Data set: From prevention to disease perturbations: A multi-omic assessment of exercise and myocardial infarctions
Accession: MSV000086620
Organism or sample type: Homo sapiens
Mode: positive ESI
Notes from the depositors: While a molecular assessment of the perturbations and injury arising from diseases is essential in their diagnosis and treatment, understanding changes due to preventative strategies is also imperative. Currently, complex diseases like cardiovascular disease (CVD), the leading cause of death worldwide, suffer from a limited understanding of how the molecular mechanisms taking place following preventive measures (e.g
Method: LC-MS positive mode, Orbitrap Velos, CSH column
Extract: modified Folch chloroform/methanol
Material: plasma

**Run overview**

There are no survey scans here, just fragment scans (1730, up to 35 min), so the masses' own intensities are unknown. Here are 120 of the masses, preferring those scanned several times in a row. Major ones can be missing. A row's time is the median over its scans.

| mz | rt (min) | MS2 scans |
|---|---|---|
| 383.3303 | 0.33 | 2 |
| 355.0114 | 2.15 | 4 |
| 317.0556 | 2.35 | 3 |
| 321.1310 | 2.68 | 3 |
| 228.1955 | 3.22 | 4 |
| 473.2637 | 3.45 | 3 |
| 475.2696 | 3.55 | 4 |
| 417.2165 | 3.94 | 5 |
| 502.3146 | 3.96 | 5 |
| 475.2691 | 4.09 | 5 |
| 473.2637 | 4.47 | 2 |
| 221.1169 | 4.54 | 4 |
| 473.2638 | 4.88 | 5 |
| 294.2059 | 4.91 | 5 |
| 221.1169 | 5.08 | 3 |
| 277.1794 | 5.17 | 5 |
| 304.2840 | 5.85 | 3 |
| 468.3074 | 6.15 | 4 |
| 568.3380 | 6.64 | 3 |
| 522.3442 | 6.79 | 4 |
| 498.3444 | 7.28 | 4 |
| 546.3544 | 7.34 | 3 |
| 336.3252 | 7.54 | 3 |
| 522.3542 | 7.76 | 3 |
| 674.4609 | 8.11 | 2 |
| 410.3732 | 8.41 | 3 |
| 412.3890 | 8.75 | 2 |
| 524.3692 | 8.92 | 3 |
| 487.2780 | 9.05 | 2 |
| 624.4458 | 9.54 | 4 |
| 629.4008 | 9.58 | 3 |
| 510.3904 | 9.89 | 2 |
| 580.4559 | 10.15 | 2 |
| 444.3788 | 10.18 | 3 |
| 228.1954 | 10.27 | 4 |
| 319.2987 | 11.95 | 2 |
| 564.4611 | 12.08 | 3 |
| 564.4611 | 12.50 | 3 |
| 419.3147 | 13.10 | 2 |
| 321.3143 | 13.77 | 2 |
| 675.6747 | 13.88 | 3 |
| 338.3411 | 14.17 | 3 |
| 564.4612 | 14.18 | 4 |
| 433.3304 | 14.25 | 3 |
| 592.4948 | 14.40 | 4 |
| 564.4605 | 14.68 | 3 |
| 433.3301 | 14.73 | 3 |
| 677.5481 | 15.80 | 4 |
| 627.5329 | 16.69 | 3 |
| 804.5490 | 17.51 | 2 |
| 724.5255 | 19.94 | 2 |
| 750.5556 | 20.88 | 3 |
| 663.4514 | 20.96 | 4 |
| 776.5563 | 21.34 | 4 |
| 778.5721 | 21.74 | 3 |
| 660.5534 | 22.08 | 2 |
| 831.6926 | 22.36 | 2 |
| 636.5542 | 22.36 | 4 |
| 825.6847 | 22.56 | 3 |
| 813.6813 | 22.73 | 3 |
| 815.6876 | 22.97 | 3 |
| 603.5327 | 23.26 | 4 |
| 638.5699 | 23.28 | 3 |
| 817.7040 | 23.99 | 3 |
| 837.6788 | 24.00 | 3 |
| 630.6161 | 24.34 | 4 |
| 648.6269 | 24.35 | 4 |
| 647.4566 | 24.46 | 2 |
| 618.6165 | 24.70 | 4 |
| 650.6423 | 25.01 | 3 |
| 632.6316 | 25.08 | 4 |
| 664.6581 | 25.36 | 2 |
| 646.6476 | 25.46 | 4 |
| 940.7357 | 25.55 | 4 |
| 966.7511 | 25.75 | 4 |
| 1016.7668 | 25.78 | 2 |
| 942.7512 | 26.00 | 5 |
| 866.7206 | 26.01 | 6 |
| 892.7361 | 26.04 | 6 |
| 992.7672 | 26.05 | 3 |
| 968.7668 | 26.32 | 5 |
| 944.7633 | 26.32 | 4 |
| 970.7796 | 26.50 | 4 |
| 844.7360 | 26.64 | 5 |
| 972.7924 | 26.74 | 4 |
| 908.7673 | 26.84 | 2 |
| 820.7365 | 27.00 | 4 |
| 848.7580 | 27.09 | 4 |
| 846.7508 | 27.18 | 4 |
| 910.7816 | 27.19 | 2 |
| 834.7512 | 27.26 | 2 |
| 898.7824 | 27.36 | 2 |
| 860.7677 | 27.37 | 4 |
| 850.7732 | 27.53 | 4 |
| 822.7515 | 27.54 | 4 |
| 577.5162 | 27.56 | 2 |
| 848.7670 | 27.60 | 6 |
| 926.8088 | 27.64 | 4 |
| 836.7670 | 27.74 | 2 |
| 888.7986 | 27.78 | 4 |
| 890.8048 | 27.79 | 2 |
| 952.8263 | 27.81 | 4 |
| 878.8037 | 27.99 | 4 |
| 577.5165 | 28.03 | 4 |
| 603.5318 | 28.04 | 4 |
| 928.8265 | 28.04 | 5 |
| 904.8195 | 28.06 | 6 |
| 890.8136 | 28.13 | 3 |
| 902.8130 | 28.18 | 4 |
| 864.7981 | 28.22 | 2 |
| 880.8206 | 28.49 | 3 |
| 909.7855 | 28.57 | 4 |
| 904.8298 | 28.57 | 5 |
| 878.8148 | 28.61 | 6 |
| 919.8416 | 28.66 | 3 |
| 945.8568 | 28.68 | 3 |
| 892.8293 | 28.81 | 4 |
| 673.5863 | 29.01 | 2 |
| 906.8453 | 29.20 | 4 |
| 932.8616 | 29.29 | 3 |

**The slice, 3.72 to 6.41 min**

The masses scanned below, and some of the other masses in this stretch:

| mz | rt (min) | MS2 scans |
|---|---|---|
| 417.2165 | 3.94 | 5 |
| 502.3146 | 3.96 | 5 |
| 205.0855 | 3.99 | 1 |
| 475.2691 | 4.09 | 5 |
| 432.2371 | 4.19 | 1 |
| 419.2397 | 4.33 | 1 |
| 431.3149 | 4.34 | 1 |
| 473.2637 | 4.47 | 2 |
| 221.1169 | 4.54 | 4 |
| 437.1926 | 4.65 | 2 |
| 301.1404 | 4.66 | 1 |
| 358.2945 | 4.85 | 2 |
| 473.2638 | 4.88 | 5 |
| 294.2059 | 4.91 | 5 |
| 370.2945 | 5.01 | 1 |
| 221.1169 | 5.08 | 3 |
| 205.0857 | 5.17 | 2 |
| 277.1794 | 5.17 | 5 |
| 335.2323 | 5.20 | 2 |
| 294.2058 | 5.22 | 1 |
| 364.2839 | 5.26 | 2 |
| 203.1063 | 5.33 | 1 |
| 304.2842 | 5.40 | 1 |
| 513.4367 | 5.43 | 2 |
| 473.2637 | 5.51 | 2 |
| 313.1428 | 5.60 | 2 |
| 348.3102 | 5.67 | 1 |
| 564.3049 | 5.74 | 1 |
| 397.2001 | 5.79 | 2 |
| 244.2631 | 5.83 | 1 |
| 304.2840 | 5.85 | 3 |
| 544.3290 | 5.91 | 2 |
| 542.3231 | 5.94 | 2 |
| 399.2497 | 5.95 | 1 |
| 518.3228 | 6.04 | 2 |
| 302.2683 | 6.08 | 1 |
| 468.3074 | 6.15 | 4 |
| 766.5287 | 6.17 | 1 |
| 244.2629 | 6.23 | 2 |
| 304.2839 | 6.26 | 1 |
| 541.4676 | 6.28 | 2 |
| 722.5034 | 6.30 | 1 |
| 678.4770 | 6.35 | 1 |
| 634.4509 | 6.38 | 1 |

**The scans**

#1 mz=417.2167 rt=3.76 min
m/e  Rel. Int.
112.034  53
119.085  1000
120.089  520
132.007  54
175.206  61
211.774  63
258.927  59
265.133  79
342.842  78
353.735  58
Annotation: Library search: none. Formula candidates: C26H29N2O3+ 0.38. Small ions: 119.085 C9H11+.

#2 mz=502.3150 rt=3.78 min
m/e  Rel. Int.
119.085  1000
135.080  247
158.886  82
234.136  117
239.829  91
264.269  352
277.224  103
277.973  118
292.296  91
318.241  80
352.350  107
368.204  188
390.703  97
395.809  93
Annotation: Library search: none. Formula: undetermined. Small ions: 135.080 C9H11O+, 119.085 C9H11+.

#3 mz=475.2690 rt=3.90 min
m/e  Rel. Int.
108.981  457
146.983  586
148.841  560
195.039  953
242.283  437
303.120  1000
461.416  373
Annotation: Best ion formula, uncertain: C28H35N4O3+. This scan alone may not settle the call.

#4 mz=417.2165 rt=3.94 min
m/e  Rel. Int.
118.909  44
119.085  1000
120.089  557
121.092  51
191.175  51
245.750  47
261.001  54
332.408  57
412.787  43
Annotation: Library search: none. Formula candidates: C26H29N2O3+ 0.38. Small ions: 119.085 C9H11+.

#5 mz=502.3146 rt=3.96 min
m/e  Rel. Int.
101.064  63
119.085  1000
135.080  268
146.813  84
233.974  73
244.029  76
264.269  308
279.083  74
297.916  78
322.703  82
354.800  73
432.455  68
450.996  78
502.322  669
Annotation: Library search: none. Formula candidates: C29H44NO6+ 0.51. Assuming C29H44NO6+: assigned product ions: 264.269 C18H34N+, 135.080 C9H11O+, 119.085 C9H11+.

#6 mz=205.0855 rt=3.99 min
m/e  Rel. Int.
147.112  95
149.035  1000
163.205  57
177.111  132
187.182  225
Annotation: The ion is C12H13O3+. This scan alone may not settle the call. Much of the strong signal is not assigned to this ion.

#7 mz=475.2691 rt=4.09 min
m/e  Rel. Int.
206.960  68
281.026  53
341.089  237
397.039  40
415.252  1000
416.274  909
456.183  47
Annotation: Best ion formula, uncertain: C28H35N4O3+. This scan alone may not settle the call.

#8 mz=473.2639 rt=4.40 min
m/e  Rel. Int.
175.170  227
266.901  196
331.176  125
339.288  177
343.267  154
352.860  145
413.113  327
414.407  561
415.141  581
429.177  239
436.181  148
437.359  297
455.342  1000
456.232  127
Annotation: Best ion formula, uncertain: C26H37N2O6+. This scan alone may not settle the call. Much of the strong signal is not assigned to this ion.

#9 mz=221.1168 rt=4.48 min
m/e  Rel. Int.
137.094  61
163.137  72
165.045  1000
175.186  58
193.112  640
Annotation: The ion is C13H17O3+. This scan alone may not settle the call. Much of the strong signal is not assigned to this ion.

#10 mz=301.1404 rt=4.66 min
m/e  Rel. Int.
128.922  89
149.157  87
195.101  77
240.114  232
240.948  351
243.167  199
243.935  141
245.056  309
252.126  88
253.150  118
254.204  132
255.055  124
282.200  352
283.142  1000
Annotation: Best ion formula, uncertain: C16H22NaO4+. This ion alone may not settle the call.

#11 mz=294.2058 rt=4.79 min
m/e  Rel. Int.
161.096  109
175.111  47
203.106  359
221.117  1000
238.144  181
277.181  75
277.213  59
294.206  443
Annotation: Best ion formula, uncertain: C17H28NO3+. Confidence 0.78.
Fragment ions:
- m/z 294.206 C17H28NO3+ precursor
- m/z 238.144 C13H20NO3+ (loss of C4H8)
- m/z 221.117 C13H17O3+ (loss of C4H11N)
- m/z 175.111 C12H15O+
- m/z 161.096 C11H13O+

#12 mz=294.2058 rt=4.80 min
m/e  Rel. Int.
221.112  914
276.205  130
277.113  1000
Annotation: The ion is C17H28NO3+. This scan alone may not settle the call. Much of the strong signal is not assigned to this ion.

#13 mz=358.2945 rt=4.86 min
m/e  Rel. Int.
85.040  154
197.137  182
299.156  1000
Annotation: The ion is C20H40NO4+. This scan alone may not settle the call. Much of the strong signal is not assigned to this ion.

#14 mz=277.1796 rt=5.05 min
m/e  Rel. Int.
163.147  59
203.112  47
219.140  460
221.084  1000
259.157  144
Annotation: The ion is C17H25O3+. This scan alone may not settle the call. Much of the strong signal is not assigned to this ion.

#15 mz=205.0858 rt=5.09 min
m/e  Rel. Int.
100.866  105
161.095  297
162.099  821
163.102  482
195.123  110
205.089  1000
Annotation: Best ion formula, uncertain: C12H13O3+. This scan alone may not settle the call.

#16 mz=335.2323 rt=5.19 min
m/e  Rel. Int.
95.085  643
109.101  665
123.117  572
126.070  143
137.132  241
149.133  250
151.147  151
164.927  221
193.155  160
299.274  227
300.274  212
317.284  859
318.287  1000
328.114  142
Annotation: Best ion formula, uncertain: C19H31N2O3+. This scan alone may not settle the call.

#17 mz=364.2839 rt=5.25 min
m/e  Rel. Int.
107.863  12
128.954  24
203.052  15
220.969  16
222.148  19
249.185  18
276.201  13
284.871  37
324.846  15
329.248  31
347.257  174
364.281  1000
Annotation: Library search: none. Formula candidates: C22H38NO3+ 0.87. If right, neutral C22H37NO3, [M+H]+. Assuming C22H38NO3+: assigned product ions: 347.257 C22H35O3+, 329.248 C22H33O2+, 249.185 C16H25O2+. Losses from the precursor: NH3 to 347.257, H2O + NH3 to 329.248.

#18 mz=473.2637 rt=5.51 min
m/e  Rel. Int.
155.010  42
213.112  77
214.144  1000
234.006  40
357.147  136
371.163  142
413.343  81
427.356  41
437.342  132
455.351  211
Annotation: Best ion formula, uncertain: C26H37N2O6+. This scan alone may not settle the call. Confidence 0.69.
Fragment ions:
- m/z 214.144 C11H20NO3+
- m/z 213.112 C11H17O4+

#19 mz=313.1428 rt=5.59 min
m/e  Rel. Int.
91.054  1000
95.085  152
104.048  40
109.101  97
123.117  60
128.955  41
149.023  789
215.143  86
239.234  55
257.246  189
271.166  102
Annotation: [M+H]+ of C19H20O4; a weak lead is Benzyl butyl phthalate, CCCCOC(=O)c1ccccc1C(=O)OCc1ccccc1 or something close to it. Confidence 0.51.
Fragment ions:
- m/z 215.143 C15H19O+ (loss of C4H2O3)
- m/z 149.023 C8H5O3+
- m/z 123.117 C9H15+
- m/z 109.101 C8H13+
- m/z 95.085 C7H11+
- m/z 91.054 C7H7+

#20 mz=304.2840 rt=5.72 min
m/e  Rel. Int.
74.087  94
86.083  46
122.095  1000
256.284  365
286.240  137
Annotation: Best ion formula, uncertain: C17H38NO3+. This scan alone may not settle the call.

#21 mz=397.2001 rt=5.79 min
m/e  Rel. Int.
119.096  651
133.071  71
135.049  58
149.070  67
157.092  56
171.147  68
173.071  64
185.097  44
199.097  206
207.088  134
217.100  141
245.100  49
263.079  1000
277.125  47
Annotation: The ion is C24H29O5+. This scan alone may not settle the call. Much of the strong signal is not assigned to this ion.

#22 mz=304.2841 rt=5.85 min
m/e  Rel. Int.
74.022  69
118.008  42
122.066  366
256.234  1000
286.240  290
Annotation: Best ion formula, uncertain: C17H38NO3+. This scan alone may not settle the call. Much of the strong signal is not assigned to this ion.

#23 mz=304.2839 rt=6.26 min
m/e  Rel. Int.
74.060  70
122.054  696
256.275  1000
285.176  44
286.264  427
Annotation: Best ion formula, uncertain: C17H38NO3+.

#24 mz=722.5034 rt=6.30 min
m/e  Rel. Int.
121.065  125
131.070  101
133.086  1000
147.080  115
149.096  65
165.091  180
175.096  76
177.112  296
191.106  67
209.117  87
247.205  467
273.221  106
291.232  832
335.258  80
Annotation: [M+NH4]+ of C37H68O12; a weak lead is CCCCCCCCCc1ccc(OCCOCCOCCOCCOCCOCCOCCOCCOCCOCCOCCO)cc1 or something close to it. Confidence 0.53. Class: Phenol ethers.
Possible structures for C37H68O12 [M+NH4]+ (probability):
- CCCCCCCCCc1ccc(OCCOCCOCCOCCOCCOCCOCCOCCOCCOCCOCCO)cc1 (0.39)
- CCCCCCC(C)(C)c1ccc(OCCOCCOCCOCCOCCOCCOCCOCCOCCOCCOCCO)cc1 (0.05)
- CCC(C)CCC(CC)c1ccc(OCCOCCOCCOCCOCCOCCOCCOCCOCCOCCOCCO)cc1 (0.05)
- CCCCCC(C)(CC)c1ccc(OCCOCCOCCOCCOCCOCCOCCOCCOCCOCCOCCO)cc1 (0.04)
- none of these (0.47)
Fragment ions:
- m/z 335.258 C21H35O3+
- m/z 291.232 C19H31O2+
- m/z 273.221 C19H29O+
- m/z 247.205 C17H27O+
- m/z 209.117 C12H17O3+
- m/z 191.106 C12H15O2+
- m/z 177.112 C8H17O4+
- m/z 175.096 C8H15O4+
- m/z 165.091 C10H13O2+
- m/z 149.096 C10H13O+
- m/z 147.080 C10H11O+
- m/z 133.086 C6H13O3+
- m/z 131.070 C6H11O3+
- m/z 121.065 C8H9O+

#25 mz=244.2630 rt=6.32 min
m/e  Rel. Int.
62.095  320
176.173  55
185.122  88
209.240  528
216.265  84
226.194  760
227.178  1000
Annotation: Best ion formula, uncertain: C15H34NO+. This scan alone may not settle the call. Much of the strong signal is not assigned to this ion.

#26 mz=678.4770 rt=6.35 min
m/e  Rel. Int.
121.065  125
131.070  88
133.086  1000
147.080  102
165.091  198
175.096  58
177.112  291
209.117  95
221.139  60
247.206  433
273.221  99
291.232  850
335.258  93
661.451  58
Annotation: [M+NH4]+ of C35H64O11; a weak lead is CCCCCCCCCc1ccc(OCCOCCOCCOCCOCCOCCOCCOCCOCCOCCO)cc1 or something close to it. Confidence 0.53. Class: Phenol ethers.
Possible structures for C35H64O11 [M+NH4]+ (probability):
- CCCCCCCCCc1ccc(OCCOCCOCCOCCOCCOCCOCCOCCOCCOCCO)cc1 (0.34)
- CC(C)CC(C)CC(C)c1ccc(OCCOCCOCCOCCOCCOCCOCCOCCOCCOCCO)cc1 (0.06)
- CCC(C)CCC(CC)c1ccc(OCCOCCOCCOCCOCCOCCOCCOCCOCCOCCO)cc1 (0.06)
- CCCCCCC(C)(C)c1ccc(OCCOCCOCCOCCOCCOCCOCCOCCOCCOCCO)cc1 (0.04)
- CC(C)CCCCCCc1ccc(OCCOCCOCCOCCOCCOCCOCCOCCOCCOCCO)cc1 (0.03)
- none of these (0.47)
Fragment ions:
- m/z 661.451 C35H65O11+ (loss of NH3)
- m/z 335.258 C21H35O3+
- m/z 291.232 C19H31O2+
- m/z 273.221 C19H29O+
- m/z 247.206 C17H27O+
- m/z 221.139 C10H21O5+
- m/z 209.117 C12H17O3+
- m/z 177.112 C8H17O4+
- m/z 175.096 C8H15O4+
- m/z 165.091 C10H13O2+
- m/z 147.080 C10H11O+
- m/z 133.086 C6H13O3+
- m/z 131.070 C6H11O3+
- m/z 121.065 C8H9O+

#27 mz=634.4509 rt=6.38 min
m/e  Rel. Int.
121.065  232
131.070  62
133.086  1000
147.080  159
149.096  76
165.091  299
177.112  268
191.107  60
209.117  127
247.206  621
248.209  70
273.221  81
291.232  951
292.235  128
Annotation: [M+NH4]+ of C33H60O10; best candidate, uncertain: Nonoxynol-9, CCCCCCCCCc1ccc(OCCOCCOCCOCCOCCOCCOCCOCCOCCO)cc1. Confidence 0.53. Class: Phenol ethers.
Possible structures for C33H60O10 [M+NH4]+ (probability):
- Nonoxynol-9, CCCCCCCCCc1ccc(OCCOCCOCCOCCOCCOCCOCCOCCOCCO)cc1 (0.53)
- CCC(C)CCC(CC)c1ccc(OCCOCCOCCOCCOCCOCCOCCOCCOCCO)cc1 (0.07)
- CCC(C)CC(C)(CC)c1ccc(OCCOCCOCCOCCOCCOCCOCCOCCOCCO)cc1 (0.06)
- CCCCCCC(C)(C)c1ccc(OCCOCCOCCOCCOCCOCCOCCOCCOCCO)cc1 (0.05)
- none of these (0.29)
Fragment ions:
- m/z 291.232 C19H31O2+
- m/z 273.221 C19H29O+
- m/z 247.206 C17H27O+
- m/z 209.117 C12H17O3+
- m/z 191.107 C12H15O2+
- m/z 177.112 C8H17O4+
- m/z 165.091 C10H13O2+
- m/z 149.096 C10H13O+
- m/z 147.080 C10H11O+
- m/z 133.086 C6H13O3+
- m/z 131.070 C6H11O3+
- m/z 121.065 C8H9O+

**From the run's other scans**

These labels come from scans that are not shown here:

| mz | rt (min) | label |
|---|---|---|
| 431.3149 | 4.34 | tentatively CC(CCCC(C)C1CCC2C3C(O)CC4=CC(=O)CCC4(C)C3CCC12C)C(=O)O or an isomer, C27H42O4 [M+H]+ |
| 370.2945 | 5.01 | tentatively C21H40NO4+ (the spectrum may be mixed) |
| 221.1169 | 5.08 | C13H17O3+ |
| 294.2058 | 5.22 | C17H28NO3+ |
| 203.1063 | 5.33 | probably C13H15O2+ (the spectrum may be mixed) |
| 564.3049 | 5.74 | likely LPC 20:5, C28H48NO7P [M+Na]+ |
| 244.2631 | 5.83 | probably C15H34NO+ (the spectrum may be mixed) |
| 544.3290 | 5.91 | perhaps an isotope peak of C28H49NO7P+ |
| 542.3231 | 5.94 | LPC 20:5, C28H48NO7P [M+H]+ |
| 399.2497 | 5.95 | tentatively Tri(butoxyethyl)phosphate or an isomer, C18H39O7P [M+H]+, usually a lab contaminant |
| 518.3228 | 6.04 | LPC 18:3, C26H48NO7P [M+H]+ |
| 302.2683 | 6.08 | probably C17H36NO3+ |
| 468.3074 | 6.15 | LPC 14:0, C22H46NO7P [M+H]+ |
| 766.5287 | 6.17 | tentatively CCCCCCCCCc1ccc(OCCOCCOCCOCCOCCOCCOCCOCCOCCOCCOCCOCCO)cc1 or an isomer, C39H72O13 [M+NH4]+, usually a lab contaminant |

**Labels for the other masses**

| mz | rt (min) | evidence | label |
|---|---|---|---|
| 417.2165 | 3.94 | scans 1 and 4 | unlabelled |
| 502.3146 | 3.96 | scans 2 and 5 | unlabelled |
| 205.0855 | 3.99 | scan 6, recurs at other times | probably C12H13O3+ (the spectrum may be mixed) (perhaps background, or a peak's tail) |
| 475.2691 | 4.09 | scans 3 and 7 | tentatively C28H35N4O3+ |
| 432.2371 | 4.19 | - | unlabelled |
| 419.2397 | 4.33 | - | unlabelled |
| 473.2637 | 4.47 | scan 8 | tentatively C26H37N2O6+ (the spectrum may be mixed) |
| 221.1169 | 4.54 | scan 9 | probably C13H17O3+ (the spectrum may be mixed) |
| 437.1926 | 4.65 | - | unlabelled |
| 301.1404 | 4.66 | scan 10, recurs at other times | tentatively C16H22NaO4+ (perhaps background, or a peak's tail) |
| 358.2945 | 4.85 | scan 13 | probably C20H40NO4+ (the spectrum may be mixed) |
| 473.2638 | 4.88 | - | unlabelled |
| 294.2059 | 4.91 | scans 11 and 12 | tentatively C17H28NO3+ |
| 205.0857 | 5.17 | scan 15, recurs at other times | tentatively C12H13O3+ (perhaps background, or a peak's tail) |
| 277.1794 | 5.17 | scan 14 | probably C17H25O3+ (the spectrum may be mixed) |
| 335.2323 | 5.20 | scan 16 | tentatively C19H31N2O3+ |
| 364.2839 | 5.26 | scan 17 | unlabelled |
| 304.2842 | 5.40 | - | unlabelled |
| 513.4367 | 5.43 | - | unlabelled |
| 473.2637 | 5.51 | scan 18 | tentatively C26H37N2O6+ |
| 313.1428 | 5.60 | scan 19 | tentatively Benzyl butyl phthalate or an isomer, C19H20O4 [M+H]+, usually a lab contaminant |
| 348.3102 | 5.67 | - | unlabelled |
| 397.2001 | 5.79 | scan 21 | probably C24H29O5+ (the spectrum may be mixed) |
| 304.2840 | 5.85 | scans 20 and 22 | tentatively C17H38NO3+ |
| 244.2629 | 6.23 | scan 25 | tentatively C15H34NO+ (the spectrum may be mixed) |
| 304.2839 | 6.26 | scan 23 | tentatively C17H38NO3+ |
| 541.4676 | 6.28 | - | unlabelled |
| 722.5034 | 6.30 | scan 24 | tentatively CCCCCCCCCc1ccc(OCCOCCOCCOCCOCCOCCOCCOCCOCCOCCOCCO)cc1 or an isomer, C37H68O12 [M+NH4]+, usually a lab contaminant |
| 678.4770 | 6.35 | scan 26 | tentatively CCCCCCCCCc1ccc(OCCOCCOCCOCCOCCOCCOCCOCCOCCOCCO)cc1 or an isomer, C35H64O11 [M+NH4]+, usually a lab contaminant |
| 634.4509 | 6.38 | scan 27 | tentatively Nonoxynol-9, C33H60O10 [M+NH4]+, usually a lab contaminant |